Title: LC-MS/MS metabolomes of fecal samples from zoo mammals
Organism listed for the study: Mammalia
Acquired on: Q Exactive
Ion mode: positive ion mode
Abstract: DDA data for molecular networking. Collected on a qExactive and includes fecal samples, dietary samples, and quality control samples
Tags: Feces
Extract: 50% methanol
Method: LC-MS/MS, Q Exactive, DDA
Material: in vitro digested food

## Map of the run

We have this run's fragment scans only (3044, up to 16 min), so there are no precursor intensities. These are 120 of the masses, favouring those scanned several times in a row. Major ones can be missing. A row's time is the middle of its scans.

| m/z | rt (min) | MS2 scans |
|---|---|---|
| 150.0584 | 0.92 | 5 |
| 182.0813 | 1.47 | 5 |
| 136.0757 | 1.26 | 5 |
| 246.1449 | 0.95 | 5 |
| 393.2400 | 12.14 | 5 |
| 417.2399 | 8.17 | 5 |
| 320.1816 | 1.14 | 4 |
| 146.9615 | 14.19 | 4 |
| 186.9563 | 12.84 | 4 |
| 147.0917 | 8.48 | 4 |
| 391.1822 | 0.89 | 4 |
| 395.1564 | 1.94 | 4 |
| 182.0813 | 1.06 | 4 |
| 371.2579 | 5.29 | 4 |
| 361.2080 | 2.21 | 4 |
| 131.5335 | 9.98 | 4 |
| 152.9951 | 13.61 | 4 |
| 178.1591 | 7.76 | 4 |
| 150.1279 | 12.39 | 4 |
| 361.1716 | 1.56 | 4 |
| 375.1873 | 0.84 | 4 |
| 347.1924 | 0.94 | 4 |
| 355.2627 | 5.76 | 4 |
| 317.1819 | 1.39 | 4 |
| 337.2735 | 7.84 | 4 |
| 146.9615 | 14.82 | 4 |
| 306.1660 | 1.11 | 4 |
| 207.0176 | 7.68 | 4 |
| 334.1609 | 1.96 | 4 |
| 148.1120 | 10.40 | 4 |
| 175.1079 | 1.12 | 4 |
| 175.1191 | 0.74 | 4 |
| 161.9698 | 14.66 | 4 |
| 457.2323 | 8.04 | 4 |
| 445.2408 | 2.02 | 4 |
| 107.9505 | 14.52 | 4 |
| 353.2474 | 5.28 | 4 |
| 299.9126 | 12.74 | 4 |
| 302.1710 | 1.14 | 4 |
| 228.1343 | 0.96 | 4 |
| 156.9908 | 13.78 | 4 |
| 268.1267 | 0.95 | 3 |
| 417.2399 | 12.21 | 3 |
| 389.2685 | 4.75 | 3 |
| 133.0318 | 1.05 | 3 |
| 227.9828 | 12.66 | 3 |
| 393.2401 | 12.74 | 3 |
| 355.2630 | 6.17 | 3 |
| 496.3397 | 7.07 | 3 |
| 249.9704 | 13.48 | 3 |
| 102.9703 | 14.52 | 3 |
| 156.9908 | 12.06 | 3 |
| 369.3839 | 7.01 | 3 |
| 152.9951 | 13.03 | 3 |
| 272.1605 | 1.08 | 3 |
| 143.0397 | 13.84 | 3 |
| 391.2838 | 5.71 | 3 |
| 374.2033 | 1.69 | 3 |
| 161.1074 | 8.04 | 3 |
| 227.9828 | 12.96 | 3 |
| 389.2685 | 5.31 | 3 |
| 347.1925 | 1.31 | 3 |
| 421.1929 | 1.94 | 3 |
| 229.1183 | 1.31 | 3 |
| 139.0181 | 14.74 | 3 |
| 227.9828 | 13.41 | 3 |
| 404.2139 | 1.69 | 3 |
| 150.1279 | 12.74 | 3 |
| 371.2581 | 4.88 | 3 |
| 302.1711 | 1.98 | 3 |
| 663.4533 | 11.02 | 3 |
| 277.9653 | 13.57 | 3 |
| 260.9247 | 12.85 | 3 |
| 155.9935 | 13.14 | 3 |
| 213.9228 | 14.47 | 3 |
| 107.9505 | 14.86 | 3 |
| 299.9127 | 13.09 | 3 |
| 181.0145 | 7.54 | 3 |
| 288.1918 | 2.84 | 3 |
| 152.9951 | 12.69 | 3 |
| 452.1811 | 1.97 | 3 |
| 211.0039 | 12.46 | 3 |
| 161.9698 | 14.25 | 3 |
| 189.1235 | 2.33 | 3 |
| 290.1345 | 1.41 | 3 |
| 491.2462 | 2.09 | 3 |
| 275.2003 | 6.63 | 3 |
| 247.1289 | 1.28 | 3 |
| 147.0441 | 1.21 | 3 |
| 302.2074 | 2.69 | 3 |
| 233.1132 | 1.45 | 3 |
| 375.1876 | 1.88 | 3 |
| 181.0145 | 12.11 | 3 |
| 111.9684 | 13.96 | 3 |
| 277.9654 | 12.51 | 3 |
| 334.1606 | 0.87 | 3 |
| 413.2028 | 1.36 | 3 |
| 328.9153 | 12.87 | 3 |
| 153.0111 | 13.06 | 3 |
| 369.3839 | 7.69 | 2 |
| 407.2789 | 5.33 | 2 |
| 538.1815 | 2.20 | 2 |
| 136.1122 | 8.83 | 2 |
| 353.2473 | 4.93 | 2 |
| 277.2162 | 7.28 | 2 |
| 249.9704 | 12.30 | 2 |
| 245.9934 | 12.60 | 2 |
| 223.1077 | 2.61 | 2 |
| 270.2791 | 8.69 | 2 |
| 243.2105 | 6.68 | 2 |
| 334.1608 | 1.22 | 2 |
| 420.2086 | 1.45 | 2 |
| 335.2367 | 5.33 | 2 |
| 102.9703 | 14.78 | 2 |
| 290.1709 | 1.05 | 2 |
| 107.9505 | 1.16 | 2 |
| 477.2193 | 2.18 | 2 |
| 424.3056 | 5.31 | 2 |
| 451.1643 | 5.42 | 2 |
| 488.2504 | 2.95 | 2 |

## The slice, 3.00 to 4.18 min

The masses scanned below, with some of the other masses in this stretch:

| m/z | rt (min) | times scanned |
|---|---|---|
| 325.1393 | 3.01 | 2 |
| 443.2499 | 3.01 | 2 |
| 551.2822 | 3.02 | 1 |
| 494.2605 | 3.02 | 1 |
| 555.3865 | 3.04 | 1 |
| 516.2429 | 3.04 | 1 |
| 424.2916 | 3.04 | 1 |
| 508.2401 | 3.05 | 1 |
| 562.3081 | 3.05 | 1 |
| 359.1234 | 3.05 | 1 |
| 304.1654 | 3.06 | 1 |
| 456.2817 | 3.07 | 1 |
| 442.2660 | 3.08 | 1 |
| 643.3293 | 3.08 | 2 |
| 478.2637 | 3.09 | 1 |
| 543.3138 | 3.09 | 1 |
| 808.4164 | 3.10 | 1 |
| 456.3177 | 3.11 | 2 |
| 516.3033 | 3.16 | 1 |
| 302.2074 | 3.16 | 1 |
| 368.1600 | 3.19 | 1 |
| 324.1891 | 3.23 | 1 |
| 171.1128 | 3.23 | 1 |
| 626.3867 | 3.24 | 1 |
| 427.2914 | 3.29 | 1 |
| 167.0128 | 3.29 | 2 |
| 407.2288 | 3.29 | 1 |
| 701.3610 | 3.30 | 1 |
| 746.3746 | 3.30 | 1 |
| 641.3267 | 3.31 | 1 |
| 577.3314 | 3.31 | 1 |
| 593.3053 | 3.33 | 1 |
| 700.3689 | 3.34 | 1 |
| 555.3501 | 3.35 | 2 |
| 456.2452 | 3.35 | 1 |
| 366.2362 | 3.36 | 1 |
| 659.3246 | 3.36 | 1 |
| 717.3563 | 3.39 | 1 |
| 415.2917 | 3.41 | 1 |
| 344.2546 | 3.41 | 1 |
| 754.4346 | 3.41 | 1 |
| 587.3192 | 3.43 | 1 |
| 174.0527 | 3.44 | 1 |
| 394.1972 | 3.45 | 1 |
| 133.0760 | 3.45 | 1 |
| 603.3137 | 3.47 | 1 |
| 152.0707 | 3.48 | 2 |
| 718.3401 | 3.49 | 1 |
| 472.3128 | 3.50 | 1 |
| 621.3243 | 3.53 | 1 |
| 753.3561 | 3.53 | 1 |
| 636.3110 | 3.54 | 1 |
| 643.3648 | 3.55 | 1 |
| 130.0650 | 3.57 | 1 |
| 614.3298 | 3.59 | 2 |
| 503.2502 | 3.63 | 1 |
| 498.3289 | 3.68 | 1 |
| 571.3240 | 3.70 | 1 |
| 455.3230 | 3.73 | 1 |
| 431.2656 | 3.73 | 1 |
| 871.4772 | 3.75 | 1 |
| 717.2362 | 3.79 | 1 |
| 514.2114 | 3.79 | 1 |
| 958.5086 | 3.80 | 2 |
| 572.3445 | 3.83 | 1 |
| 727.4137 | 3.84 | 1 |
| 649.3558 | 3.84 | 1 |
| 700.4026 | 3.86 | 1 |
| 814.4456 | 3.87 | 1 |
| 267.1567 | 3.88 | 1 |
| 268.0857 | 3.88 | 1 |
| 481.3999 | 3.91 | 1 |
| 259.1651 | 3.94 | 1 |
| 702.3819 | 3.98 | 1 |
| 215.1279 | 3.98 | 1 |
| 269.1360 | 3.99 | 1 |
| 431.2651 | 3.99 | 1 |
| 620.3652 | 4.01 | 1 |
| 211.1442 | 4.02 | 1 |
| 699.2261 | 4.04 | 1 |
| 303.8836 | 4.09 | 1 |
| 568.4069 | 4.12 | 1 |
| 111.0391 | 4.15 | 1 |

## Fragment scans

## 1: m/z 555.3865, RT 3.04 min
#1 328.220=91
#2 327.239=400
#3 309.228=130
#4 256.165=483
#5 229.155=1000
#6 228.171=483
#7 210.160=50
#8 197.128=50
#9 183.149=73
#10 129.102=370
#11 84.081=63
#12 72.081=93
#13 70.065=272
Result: C27H51N6O6+; most likely C27H50N6O6 as [M+H]+. No structure assigned. Estimated probability 0.99.
Peaks: 327.239 C16H31N4O3+; 256.165 C12H22N3O3+; 229.155 C11H21N2O3+; 228.171 C11H22N3O2+; 210.160 C11H20N3O+; 197.128 C10H17N2O2+; 183.149 C10H19N2O+; 129.102 C6H13N2O+; 84.081 C5H10N+; 72.081 C4H10N+; 70.065 C4H8N+

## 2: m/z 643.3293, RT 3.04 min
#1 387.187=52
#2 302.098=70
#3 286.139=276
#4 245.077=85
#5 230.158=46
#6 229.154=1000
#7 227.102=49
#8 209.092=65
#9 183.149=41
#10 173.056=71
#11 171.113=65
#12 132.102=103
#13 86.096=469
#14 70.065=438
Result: C28H47N6O11+; most likely C28H46N6O11 as [M+H]+. No structure assigned. Estimated probability 0.94. Class: Polypeptides.
Peaks: 302.098 C11H16N3O7+; 286.139 C12H20N3O5+; 245.077 C9H13N2O6+; 229.154 C11H21N2O3+; 227.102 C10H15N2O4+; 209.092 C10H13N2O3+; 183.149 C10H19N2O+; 173.056 C6H9N2O4+; 171.113 C8H15N2O2+; 132.102 C6H14NO2+; 86.096 C5H12N+; 70.065 C4H8N+

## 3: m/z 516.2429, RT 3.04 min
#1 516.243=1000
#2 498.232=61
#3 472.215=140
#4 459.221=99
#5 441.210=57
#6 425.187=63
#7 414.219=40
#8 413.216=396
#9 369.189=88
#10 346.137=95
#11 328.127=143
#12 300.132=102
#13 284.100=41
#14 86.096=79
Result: C23H35N5NaO7+; most likely C23H35N5O7 as [M+Na]+. No structure assigned. Estimated probability 1.00.
Peaks: 516.243 precursor; 498.232 C23H33N5NaO6+ loss of H2O; 472.215 C21H31N5NaO6+ loss of C2H4O; 459.221 C21H32N4NaO6+ loss of C2H3NO; 441.210 C21H30N4NaO5+ loss of C2H5NO2; 425.187 C16H28N5NaO7+•; 413.216 C20H30N4NaO4+; 346.137 C15H21N3NaO5+; 328.127 C15H19N3NaO4+; 300.132 C14H19N3NaO3+; 86.096 C5H12N+

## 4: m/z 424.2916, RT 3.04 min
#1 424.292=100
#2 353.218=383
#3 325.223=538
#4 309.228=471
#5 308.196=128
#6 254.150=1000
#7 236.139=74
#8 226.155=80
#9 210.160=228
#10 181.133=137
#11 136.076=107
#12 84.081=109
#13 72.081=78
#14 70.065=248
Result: Ion formula probably C21H38N5O4+. Estimated probability 0.50.
Peaks: 424.292 precursor; 353.218 C17H29N4O4+ loss of C4H9N; 325.223 C16H29N4O3+ loss of C5H9NO; 309.228 C16H29N4O2+; 308.196 C16H26N3O3+; 254.150 C12H20N3O3+; 236.139 C12H18N3O2+; 226.155 C11H20N3O2+; 210.160 C11H20N3O+; 181.133 C10H17N2O+; 136.076 C8H10NO+; 84.081 C5H10N+; 72.081 C4H10N+; 70.065 C4H8N+

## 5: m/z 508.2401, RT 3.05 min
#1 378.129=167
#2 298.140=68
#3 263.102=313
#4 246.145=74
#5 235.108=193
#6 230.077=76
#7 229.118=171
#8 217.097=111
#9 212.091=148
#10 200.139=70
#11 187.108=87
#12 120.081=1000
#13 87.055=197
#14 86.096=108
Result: C23H34N5O8+; most likely C23H33N5O8 as [M+H]+. No structure assigned. Estimated probability 0.99. Class: Polypeptides.
Peaks: 378.129 C17H20N3O7+; 298.140 C13H20N3O5+; 263.102 C13H15N2O4+; 246.145 C10H20N3O4+; 235.108 C12H15N2O3+; 230.077 C8H12N3O5+; 229.118 C10H17N2O4+; 217.097 C12H13N2O2+; 212.091 C10H14NO4+; 200.139 C9H18N3O2+; 187.108 C8H15N2O3+; 120.081 C8H10N+; 87.055 C3H7N2O+; 86.096 C5H12N+
Ranked candidates for C23H33N5O8 [M+H]+: CC(C)CC(NC(=O)C(CC(N)=O)NC(=O)C(CC(=O)O)NC(=O)C(N)Cc1ccccc1)C(=O)O (in silico) 6%; CCC(C)C(NC(=O)C(CC(N)=O)NC(=O)C(CC(=O)O)NC(=O)C(N)Cc1ccccc1)C(=O)O (in silico) 6%; not listed 88%

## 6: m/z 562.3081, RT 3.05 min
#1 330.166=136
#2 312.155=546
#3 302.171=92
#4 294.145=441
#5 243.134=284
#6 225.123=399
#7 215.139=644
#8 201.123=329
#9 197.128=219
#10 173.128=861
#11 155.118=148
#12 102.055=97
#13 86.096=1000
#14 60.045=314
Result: C24H44N5O10+; most likely C24H43N5O10 as [M+H]+. No structure assigned. Estimated probability 0.99.
Peaks: 330.166 C14H24N3O6+; 312.155 C14H22N3O5+; 302.171 C13H24N3O5+; 294.145 C14H20N3O4+; 243.134 C11H19N2O4+; 225.123 C11H17N2O3+; 215.139 C10H19N2O3+; 201.123 C9H17N2O3+; 197.128 C10H17N2O2+; 173.128 C8H17N2O2+; 155.118 C8H15N2O+; 102.055 C4H8NO2+; 86.096 C5H12N+; 60.045 C2H6NO+
Ranked candidates for C24H43N5O10 [M+H]+: CCC(C)C(NC(=O)C(CO)NC(=O)C(CC(C)C)NC(=O)C(N)CCC(=O)O)C(=O)NC(C(=O)O)C(C)O (in silico) 6%; CC(C)CC(NC(=O)C(N)CCC(=O)O)C(=O)NC(CO)C(=O)NC(CC(C)C)C(=O)NC(C(=O)O)C(C)O (in silico) 5%; not listed 89%

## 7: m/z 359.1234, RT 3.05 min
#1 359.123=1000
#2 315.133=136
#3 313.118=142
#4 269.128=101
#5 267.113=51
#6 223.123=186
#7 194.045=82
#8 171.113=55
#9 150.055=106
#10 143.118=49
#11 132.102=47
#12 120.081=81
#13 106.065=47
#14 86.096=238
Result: C18H19N2O6+; most likely C18H18N2O6 as [M+H]+. No structure assigned. Estimated probability 0.87. Class: Carboxylic acids and derivatives.
Peaks: 359.123 precursor; 315.133 C17H19N2O4+ loss of CO2; 313.118 C17H17N2O4+ loss of CH2O2; 269.128 C16H17N2O2+ loss of C2H2O4; 267.113 C16H15N2O2+ loss of C2H4O4; 223.123 C15H15N2+; 194.045 C9H8NO4+; 150.055 C8H8NO2+; 120.081 C8H10N+; 106.065 C7H8N+; 86.096 C5H12N+
Ranked candidates for C18H18N2O6 [M+H]+: O=C(O)C1=NC(C(=O)O)CC(C=CNC(Cc2ccccc2)C(=O)O)=C1 (in silico) 22%; not listed 78%

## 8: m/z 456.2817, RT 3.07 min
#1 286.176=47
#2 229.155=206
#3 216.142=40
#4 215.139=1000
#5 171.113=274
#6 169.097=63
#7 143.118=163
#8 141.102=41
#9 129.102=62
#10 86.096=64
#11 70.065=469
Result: [M+H]+ of C21H37N5O6; a weak lead is CC(N)C(=O)NC(C)C(=O)N1CCCC1C(=O)NC(C(=O)NC(C(=O)O)C(C)C)C(C)C or something close to it. Estimated probability 0.51. Class: Polypeptides.
Peaks: 286.176 C13H24N3O4+; 229.155 C11H21N2O3+; 215.139 C10H19N2O3+; 171.113 C8H15N2O2+; 169.097 C8H13N2O2+; 143.118 C7H15N2O+; 141.102 C7H13N2O+; 129.102 C6H13N2O+; 86.096 C5H12N+; 70.065 C4H8N+

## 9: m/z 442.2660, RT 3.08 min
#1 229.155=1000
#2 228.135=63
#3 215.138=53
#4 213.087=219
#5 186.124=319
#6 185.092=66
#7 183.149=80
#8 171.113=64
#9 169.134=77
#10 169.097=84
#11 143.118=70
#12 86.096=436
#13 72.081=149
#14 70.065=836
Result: C20H36N5O6+; most likely C20H35N5O6 as [M+H]+. No structure assigned. Estimated probability 0.97.
Peaks: 229.155 C11H21N2O3+; 228.135 C10H18N3O3+; 215.138 C10H19N2O3+; 213.087 C9H13N2O4+; 186.124 C8H16N3O2+; 185.092 C8H13N2O3+; 183.149 C10H19N2O+; 171.113 C8H15N2O2+; 169.134 C9H17N2O+; 169.097 C8H13N2O2+; 143.118 C7H15N2O+; 86.096 C5H12N+; 72.081 C4H10N+; 70.065 C4H8N+
Ranked candidates for C20H35N5O6 [M+H]+: CCC(C)C(NC(=O)C1CCCN1C(=O)C(NC(=O)C(N)CC(N)=O)C(C)C)C(=O)O (in silico) 10%; CC(C)CC(NC(=O)C1CCCN1C(=O)C(NC(=O)C(N)CC(N)=O)C(C)C)C(=O)O (in silico) 5%; not listed 85%

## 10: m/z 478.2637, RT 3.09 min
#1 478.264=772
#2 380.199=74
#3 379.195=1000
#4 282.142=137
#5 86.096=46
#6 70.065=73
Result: Comes out with scan 8, and the two masses fit one molecule, C21H37N5O6, as [M+H]+ there and [M+Na]+ here. That would make the ion C21H37N5NaO6+.
Peaks: 478.264 precursor; 379.195 C16H28N4NaO5+ loss of C5H9NO; 282.142 C11H21N3NaO4+; 86.096 C5H12N+; 70.065 C4H8N+

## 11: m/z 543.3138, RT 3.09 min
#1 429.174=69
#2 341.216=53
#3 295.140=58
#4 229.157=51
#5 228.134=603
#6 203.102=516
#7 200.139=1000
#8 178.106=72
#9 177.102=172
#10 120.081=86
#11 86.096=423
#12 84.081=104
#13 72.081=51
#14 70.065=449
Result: C24H43N6O8+; most likely C24H42N6O8 as [M+H]+. No structure assigned. Estimated probability 0.97. Class: Polypeptides.
Peaks: 341.216 C15H33O8+; 295.140 C13H19N4O4+; 228.134 C10H18N3O3+; 203.102 C8H15N2O4+; 200.139 C9H18N3O2+; 177.102 C10H13N2O+; 120.081 C8H10N+; 86.096 C5H12N+; 84.081 C5H10N+; 72.081 C4H10N+; 70.065 C4H8N+

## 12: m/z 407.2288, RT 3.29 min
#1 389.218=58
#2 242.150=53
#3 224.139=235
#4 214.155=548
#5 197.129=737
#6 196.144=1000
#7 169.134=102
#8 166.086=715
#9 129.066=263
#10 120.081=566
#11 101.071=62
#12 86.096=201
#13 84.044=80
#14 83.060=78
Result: [M+H]+ of C20H30N4O5; a weak lead is Gln-Leu-Phe, CC(C)CC(NC(=O)C(N)CCC(N)=O)C(=O)NC(Cc1ccccc1)C(=O)O or something close to it. Estimated probability 0.52. Class: Polypeptides.
Peaks: 389.218 C20H29N4O4+ loss of H2O; 242.150 C11H20N3O3+; 224.139 C11H18N3O2+; 214.155 C10H20N3O2+; 197.129 C10H17N2O2+; 196.144 C10H18N3O+; 169.134 C9H17N2O+; 166.086 C9H12NO2+; 129.066 C5H9N2O2+; 120.081 C8H10N+; 101.071 C4H9N2O+; 86.096 C5H12N+; 84.044 C4H6NO+; 83.060 C4H7N2+
Ranked candidates for C20H30N4O5 [M+H]+: Gln-Leu-Phe, CC(C)CC(NC(=O)C(N)CCC(N)=O)C(=O)NC(Cc1ccccc1)C(=O)O 43%; Gln-Ile-Phe, CCC(C)C(NC(=O)C(N)CCC(N)=O)C(=O)NC(Cc1ccccc1)C(=O)O 12%; not listed 45%

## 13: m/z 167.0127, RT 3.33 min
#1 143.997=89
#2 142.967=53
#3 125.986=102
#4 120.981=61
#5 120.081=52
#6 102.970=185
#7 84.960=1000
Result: Likely inorganic or metal-containing ion. Estimated probability 0.80.

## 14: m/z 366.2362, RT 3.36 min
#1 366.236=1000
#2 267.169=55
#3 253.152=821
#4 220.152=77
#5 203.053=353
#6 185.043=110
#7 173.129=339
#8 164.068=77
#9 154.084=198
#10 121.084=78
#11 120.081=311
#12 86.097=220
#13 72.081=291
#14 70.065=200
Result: C17H33N3NaO4+; most likely C17H33N3O4 as [M+Na]+. No structure assigned. A better scan would help confirm this. Estimated probability 0.88.
Peaks: 366.236 precursor; 253.152 C11H22N2NaO3+; 173.129 C8H17N2O2+; 164.068 C7H11NNaO2+; 154.084 C6H13NNaO2+; 120.081 C8H10N+; 86.097 C5H12N+; 72.081 C4H10N+; 70.065 C4H8N+

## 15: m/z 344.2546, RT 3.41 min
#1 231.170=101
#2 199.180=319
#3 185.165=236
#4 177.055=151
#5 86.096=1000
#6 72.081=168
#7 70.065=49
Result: Elutes with scan 14, and the two masses fit one molecule, C17H33N3O4, as [M+Na]+ there and [M+H]+ here. [M+H]+ of C17H33N3O4; a weak lead is Val-Leu-Ile, CCC(C)C(NC(=O)C(CC(C)C)NC(=O)C(N)C(C)C)C(=O)O or something close to it. Estimated probability 0.50. Class: Polypeptides.
Peaks: 231.170 C11H23N2O3+; 199.180 C11H23N2O+; 185.165 C10H21N2O+; 177.055 C10H9O3+; 86.096 C5H12N+; 72.081 C4H10N+; 70.065 C4H8N+

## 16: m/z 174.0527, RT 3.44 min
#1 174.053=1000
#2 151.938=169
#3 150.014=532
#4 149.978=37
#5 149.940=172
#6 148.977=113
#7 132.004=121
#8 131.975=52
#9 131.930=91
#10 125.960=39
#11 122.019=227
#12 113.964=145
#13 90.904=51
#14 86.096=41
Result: Ion formula C8H9NNaO2+; adduct and structure open. Another ion of the same compound would help confirm this. Some main peaks are unassigned, so the spectrum may be mixed.

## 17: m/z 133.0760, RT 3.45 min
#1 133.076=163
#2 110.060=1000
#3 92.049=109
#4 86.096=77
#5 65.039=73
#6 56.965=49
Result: Ion formula probably C8H9N2+. The call may need more than this one scan. Some main peaks are unassigned, so the spectrum may be mixed.

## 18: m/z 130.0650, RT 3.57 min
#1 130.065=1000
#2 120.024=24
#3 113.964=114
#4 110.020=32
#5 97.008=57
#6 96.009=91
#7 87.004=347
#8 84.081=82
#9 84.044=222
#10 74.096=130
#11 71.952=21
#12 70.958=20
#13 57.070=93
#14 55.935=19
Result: Ion formula probably C9H8N+. Possibly formed in the source.

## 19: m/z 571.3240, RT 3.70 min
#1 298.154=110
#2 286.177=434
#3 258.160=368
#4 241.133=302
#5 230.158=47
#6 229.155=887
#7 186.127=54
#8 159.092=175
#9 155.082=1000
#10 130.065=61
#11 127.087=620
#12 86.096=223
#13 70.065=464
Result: Small ions: 159.092 C10H11N2+, 155.082 C7H11N2O2+, 130.065 C9H8N+, 127.087 C6H11N2O+, 86.096 C5H12N+, 70.065 C4H8N+. Possible markers: 159.092 (tryptophan immonium), 86.096 (leucine or isoleucine immonium), 70.065 (proline immonium). Candidate ion formulas, none certain: C29H43N6O6+ 0.16. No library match.

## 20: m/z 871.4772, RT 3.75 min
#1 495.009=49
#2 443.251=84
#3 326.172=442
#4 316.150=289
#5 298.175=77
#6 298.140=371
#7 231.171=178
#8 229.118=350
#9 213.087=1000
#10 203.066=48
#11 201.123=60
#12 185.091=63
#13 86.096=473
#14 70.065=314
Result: Small ions: 86.096 C5H12N+, 70.065 C4H8N+. Possible markers: 86.096 (leucine or isoleucine immonium), 70.065 (proline immonium). No confident formula. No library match.

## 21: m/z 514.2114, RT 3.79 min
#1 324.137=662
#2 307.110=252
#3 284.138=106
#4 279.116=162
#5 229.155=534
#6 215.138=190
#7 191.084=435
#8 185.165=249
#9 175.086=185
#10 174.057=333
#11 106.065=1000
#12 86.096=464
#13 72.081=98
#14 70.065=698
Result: C25H32N5O5S+; most likely C25H31N5O5S as [M+H]+. No structure assigned. Estimated probability 0.73.
Peaks: 324.137 C15H22N3O3S+; 307.110 C15H19N2O3S+; 229.155 C11H21N2O3+; 215.138 C10H19N2O3+; 191.084 C7H15N2O2S+; 185.165 C10H21N2O+; 175.086 C10H11N2O+; 174.057 C7H12NO2S+; 106.065 C7H8N+; 86.096 C5H12N+; 72.081 C4H10N+; 70.065 C4H8N+

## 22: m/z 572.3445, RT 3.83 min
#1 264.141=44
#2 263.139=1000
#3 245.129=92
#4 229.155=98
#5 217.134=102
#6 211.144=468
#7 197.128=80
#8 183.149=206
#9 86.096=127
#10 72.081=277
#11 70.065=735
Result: Ion formula C30H46N5O6+; adduct and structure open. A better scan would help confirm this. Estimated probability 0.97.
Peaks: 263.139 C14H19N2O3+; 245.129 C14H17N2O2+; 229.155 C11H21N2O3+; 217.134 C13H17N2O+; 211.144 C11H19N2O2+; 197.128 C10H17N2O2+; 183.149 C10H19N2O+; 86.096 C5H12N+; 72.081 C4H10N+; 70.065 C4H8N+

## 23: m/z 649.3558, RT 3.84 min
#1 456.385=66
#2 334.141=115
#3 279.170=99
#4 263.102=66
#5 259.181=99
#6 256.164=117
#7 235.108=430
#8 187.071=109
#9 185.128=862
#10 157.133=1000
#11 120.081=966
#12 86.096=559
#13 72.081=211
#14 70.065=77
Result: C31H49N6O9+; most likely C31H48N6O9 as [M+H]+. No structure assigned. Estimated probability 0.99. Class: Polypeptides.
Peaks: 334.141 C18H22O6+•; 279.170 C15H23N2O3+; 263.102 C13H15N2O4+; 259.181 C16H23N2O+; 256.164 C10H20N6O2+•; 235.108 C12H15N2O3+; 187.071 C7H11N2O4+; 185.128 C9H17N2O2+; 157.133 C8H17N2O+; 120.081 C8H10N+; 86.096 C5H12N+; 72.081 C4H10N+; 70.065 C4H8N+

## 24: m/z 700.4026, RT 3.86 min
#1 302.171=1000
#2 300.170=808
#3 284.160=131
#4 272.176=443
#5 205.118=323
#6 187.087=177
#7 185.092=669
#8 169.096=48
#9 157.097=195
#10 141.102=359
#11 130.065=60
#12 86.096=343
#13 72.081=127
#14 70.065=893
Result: C35H54N7O8+; most likely C35H53N7O8 as [M+H]+. No structure assigned. Estimated probability 0.99.
Peaks: 302.171 C13H24N3O5+; 300.170 C17H22N3O2+; 284.160 C13H22N3O4+; 272.176 C16H22N3O+; 205.118 C8H17N2O4+; 187.087 C11H11N2O+; 185.092 C8H13N2O3+; 169.096 C8H13N2O2+; 157.097 C7H13N2O2+; 141.102 C7H13N2O+; 130.065 C9H8N+; 86.096 C5H12N+; 72.081 C4H10N+; 70.065 C4H8N+

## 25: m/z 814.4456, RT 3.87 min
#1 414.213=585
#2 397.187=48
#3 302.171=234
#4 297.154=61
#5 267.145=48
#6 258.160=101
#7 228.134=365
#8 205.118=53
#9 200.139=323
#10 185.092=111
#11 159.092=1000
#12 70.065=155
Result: C39H60N9O10+; most likely C39H59N9O10 as [M+H]+. No structure assigned. Estimated probability 0.97. Class: Polypeptides.
Peaks: 302.171 C13H24N3O5+; 297.154 C12H25O8+; 258.160 C15H20N3O+; 228.134 C10H18N3O3+; 205.118 C8H17N2O4+; 200.139 C9H18N3O2+; 185.092 C8H13N2O3+; 159.092 C10H11N2+; 70.065 C4H8N+
Ranked candidates for C39H59N9O10 [M+H]+: CC(C)CC(NC(=O)C(N)CC(N)=O)C(=O)NC(Cc1c[nH]c2ccccc12)C(=O)NC(C(=O)N1CCCC1C(=O)NC(CO)C(=O)NC(C(=O)O)C(C)C)C(C)C (in silico) 11%; not listed 89%

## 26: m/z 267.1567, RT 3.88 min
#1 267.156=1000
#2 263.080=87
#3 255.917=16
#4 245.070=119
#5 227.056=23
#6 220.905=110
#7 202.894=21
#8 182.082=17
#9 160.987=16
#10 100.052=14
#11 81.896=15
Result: Ion formula C13H24NaO4+; adduct and structure open. Another ion of the same compound would help confirm this.

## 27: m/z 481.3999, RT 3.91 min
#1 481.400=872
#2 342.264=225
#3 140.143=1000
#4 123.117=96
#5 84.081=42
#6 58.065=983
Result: Level 2: Bis(2,2,6,6-tetramethyl-4-piperidyl)sebacate | C28H52N2O4 | [M+H]+ | CC1(C)CC(OC(=O)CCCCCCCCC(=O)OC2CC(C)(C)NC(C)(C)C2)CC(C)(C)N1. Compound class: Lipids and lipid-like molecules / Fatty Acyls.
Peaks: 481.400 precursor; 342.264 C19H36NO4+ (piece *OC(=O)CCCCCCCCC(=O)OC1CC(C)(C)NC(C)(C)C1); 140.143 C9H18N+ (piece *C1CC(C)(C)NC(C)(C)C1); 123.117 C9H15+; 84.081 C5H10N+ tetrahydropyridinium (piperidine type); 58.065 C3H8N+

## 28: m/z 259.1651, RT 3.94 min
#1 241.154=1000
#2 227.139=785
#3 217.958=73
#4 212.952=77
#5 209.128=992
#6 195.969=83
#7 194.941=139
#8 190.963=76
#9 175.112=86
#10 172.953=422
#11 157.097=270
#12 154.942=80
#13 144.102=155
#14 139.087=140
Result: C12H23N2O4+; most likely C12H22N2O4 as [M+H]+. No structure assigned. Estimated probability 0.85. Class: Carboxylic acids and derivatives.
Peaks: 241.154 C12H21N2O3+ loss of H2O; 227.139 C11H19N2O3+ loss of CH4O; 209.128 C11H17N2O2+; 157.097 C7H13N2O2+; 144.102 C7H14NO2+; 139.087 C7H11N2O+

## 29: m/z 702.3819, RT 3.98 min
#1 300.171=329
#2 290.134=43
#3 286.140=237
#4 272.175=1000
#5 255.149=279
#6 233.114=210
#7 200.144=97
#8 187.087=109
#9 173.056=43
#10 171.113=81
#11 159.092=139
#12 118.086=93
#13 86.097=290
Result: Ion formula C34H52N7O9+; adduct and structure open. Estimated probability 0.98. Class: Polypeptides.
Peaks: 300.171 C17H22N3O2+; 290.134 C11H20N3O6+; 286.140 C12H20N3O5+; 272.175 C16H22N3O+; 255.149 C16H19N2O+; 200.144 C14H18N+; 187.087 C11H11N2O+; 173.056 C6H9N2O4+; 171.113 C8H15N2O2+; 159.092 C10H11N2+; 118.086 C5H12NO2+; 86.097 C5H12N+

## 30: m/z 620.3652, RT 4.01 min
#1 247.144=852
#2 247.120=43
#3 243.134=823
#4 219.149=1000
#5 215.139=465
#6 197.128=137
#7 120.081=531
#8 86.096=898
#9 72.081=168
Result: Ion formula C31H50N5O8+; adduct and structure open. Estimated probability 1.00.
Peaks: 247.144 C14H19N2O2+; 243.134 C11H19N2O4+; 219.149 C13H19N2O+; 215.139 C10H19N2O3+; 197.128 C10H17N2O2+; 120.081 C8H10N+; 86.096 C5H12N+; 72.081 C4H10N+

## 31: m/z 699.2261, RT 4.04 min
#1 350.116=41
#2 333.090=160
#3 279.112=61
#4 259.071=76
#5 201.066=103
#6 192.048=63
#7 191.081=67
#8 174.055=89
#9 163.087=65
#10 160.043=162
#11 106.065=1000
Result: Ion formula C32H39N6O8S2+; adduct and structure open. Estimated probability 0.99. Class: Peptidomimetics.
Peaks: 192.048 C10H10NOS+; 191.081 C10H11N2O2+; 174.055 C10H8NO2+; 163.087 C9H11N2O+; 160.043 C6H10NO2S+; 106.065 C7H8N+

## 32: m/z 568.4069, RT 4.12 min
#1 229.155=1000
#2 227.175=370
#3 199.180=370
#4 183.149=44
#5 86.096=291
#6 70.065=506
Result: Ion formula C29H54N5O6+; adduct and structure open. Estimated probability 0.97.
Peaks: 229.155 C11H21N2O3+; 227.175 C12H23N2O2+; 199.180 C11H23N2O+; 183.149 C10H19N2O+; 86.096 C5H12N+; 70.065 C4H8N+

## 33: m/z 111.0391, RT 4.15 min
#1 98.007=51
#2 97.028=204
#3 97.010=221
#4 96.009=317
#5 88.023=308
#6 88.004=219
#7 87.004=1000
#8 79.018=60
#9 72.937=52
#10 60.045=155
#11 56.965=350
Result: Small ions: 60.045 C2H6NO+. No confident formula. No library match.

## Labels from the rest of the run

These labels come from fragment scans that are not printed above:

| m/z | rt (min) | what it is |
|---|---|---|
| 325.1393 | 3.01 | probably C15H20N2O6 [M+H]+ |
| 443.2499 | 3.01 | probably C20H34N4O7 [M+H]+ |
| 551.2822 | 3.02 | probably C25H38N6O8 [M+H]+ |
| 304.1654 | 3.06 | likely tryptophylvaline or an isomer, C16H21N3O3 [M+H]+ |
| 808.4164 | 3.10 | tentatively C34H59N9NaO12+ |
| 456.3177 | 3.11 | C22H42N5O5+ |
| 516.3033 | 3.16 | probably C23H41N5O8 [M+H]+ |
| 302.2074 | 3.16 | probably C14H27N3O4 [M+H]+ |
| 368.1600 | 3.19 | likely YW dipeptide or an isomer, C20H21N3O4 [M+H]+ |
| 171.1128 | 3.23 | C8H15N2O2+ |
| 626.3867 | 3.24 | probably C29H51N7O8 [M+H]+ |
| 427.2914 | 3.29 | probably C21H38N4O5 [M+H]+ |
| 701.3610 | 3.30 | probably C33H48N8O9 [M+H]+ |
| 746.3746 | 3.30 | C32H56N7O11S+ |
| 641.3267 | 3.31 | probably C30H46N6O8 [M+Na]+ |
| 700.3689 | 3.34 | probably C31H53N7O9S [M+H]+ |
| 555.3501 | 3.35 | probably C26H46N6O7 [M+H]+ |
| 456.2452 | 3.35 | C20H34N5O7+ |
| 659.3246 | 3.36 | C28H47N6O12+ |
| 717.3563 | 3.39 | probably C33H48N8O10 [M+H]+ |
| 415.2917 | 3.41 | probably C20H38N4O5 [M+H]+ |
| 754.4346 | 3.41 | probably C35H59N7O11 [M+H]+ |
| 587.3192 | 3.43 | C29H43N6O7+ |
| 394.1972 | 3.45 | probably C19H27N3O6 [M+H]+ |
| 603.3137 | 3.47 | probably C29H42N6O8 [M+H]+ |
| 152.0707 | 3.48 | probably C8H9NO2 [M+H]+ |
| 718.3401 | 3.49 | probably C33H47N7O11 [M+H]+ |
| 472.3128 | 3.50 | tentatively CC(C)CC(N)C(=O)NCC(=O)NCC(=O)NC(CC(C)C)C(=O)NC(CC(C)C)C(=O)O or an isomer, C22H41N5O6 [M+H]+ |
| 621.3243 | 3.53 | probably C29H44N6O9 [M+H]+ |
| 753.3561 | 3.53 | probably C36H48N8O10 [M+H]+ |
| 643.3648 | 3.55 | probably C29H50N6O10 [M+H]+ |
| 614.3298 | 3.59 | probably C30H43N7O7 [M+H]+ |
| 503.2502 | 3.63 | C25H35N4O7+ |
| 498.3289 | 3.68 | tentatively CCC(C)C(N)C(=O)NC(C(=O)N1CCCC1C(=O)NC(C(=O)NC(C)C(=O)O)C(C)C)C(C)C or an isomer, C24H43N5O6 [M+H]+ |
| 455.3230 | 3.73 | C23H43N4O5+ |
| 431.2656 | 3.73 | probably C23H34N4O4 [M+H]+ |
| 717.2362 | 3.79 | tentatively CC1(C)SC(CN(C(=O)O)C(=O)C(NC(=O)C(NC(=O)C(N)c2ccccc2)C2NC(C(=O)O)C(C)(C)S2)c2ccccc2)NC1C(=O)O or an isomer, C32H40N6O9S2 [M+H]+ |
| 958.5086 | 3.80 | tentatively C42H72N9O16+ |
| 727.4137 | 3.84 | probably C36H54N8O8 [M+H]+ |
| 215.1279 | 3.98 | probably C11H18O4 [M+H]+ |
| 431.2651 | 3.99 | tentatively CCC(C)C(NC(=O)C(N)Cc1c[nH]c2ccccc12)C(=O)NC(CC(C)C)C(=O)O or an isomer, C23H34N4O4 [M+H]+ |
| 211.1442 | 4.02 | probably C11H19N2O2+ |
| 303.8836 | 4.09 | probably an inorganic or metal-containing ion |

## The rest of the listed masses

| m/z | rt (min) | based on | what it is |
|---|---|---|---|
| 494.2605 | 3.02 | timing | probably [M+H]+ of the molecule that gives 516.2429 (C23H35N5O7) |
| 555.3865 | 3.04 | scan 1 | probably C27H50N6O6 [M+H]+ |
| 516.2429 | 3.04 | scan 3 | probably C23H35N5O7 [M+Na]+ |
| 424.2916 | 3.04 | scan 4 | tentatively C21H38N5O4+ |
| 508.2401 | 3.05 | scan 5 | probably C23H33N5O8 [M+H]+ |
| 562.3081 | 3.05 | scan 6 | probably C24H43N5O10 [M+H]+ |
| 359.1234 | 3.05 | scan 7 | probably C18H18N2O6 [M+H]+ |
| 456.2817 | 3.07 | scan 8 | tentatively CC(N)C(=O)NC(C)C(=O)N1CCCC1C(=O)NC(C(=O)NC(C(=O)O)C(C)C)C(C)C or an isomer, C21H37N5O6 [M+H]+ |
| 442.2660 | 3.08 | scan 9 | probably C20H35N5O6 [M+H]+ |
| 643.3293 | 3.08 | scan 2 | probably C28H46N6O11 [M+H]+ |
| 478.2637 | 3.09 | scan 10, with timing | probably [M+Na]+ of the molecule that gives 456.2817 (C21H37N5O6) |
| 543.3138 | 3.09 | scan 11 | probably C24H42N6O8 [M+H]+ |
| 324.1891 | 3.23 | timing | probably [M+Na]+ of the molecule that gives 302.2074 (C14H27N3O4) |
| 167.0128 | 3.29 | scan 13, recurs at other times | probably an inorganic or metal-containing ion (perhaps background, or a peak's tail) |
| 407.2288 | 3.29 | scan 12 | tentatively Gln-Leu-Phe or an isomer, C20H30N4O5 [M+H]+ |
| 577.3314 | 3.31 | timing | probably [M+Na]+ of the molecule that gives 555.3501 (C26H46N6O7) |
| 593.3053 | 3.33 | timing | probably [M+K]+ of the molecule that gives 555.3501 (C26H46N6O7) |
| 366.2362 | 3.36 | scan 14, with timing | probably [M+Na]+ of the molecule that gives 344.2546 (tentatively Val-Leu-Ile or an isomer) |
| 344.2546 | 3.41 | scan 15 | tentatively Val-Leu-Ile or an isomer, C17H33N3O4 [M+H]+ |
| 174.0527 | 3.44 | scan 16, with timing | probably [M+Na]+ of the molecule that gives 152.0707 (C8H9NO2) |
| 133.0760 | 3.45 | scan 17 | tentatively C8H9N2+ (the spectrum may be mixed) |
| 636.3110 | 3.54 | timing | probably [M+Na]+ of the molecule that gives 614.3298 (C30H43N7O7) |
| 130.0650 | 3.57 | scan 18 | tentatively C9H8N+ |
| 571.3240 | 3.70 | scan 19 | unassigned |
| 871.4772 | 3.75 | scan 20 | unassigned |
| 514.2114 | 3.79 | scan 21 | probably C25H31N5O5S [M+H]+ |
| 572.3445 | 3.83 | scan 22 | probably C30H46N5O6+ |
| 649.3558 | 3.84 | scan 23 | probably C31H48N6O9 [M+H]+ |
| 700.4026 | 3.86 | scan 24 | probably C35H53N7O8 [M+H]+ |
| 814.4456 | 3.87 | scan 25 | probably C39H59N9O10 [M+H]+ |
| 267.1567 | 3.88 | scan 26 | probably C13H24NaO4+ |
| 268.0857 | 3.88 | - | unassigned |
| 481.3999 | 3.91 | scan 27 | putatively Bis(2,2,6,6-tetramethyl-4-piperidyl)sebacate, C28H52N2O4 [M+H]+, usually a lab contaminant |
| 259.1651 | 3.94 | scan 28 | probably C12H22N2O4 [M+H]+ |
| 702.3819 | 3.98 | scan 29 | C34H52N7O9+ |
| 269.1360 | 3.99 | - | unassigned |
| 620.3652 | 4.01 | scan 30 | C31H50N5O8+ |
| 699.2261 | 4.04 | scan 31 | C32H39N6O8S2+ |
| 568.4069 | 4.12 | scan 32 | C29H54N5O6+ |
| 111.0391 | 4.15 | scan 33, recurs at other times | unassigned (perhaps background, or a peak's tail) |

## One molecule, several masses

- At 3.04 min, 2 masses probably come from one molecule, C23H35N5O7: 516.2429 [M+Na]+ and 494.2605 [M+H]+.
- At 3.07 min, 2 masses probably come from one molecule, tentatively CC(N)C(=O)NC(C)C(=O)N1CCCC1C(=O)NC(C(=O)NC(C(=O)O)C(C)C)C(C)C or an isomer (C21H37N5O6): 456.2817 [M+H]+ and 478.2637 [M+Na]+.
- At 3.16 min, 2 masses probably come from one molecule, C14H27N3O4: 302.2074 [M+H]+ and 324.1891 [M+Na]+.
- At 3.35 min, 3 masses probably come from one molecule, C26H46N6O7: 555.3501 [M+H]+, 577.3314 [M+Na]+ and 593.3053 [M+K]+.
- At 3.41 min, 2 masses probably come from one molecule, tentatively Val-Leu-Ile or an isomer (C17H33N3O4): 344.2546 [M+H]+ and 366.2362 [M+Na]+.
- At 3.48 min, 2 masses probably come from one molecule, C8H9NO2: 152.0707 [M+H]+ and 174.0527 [M+Na]+.
- At 3.59 min, 2 masses probably come from one molecule, C30H43N7O7: 614.3298 [M+H]+ and 636.3110 [M+Na]+.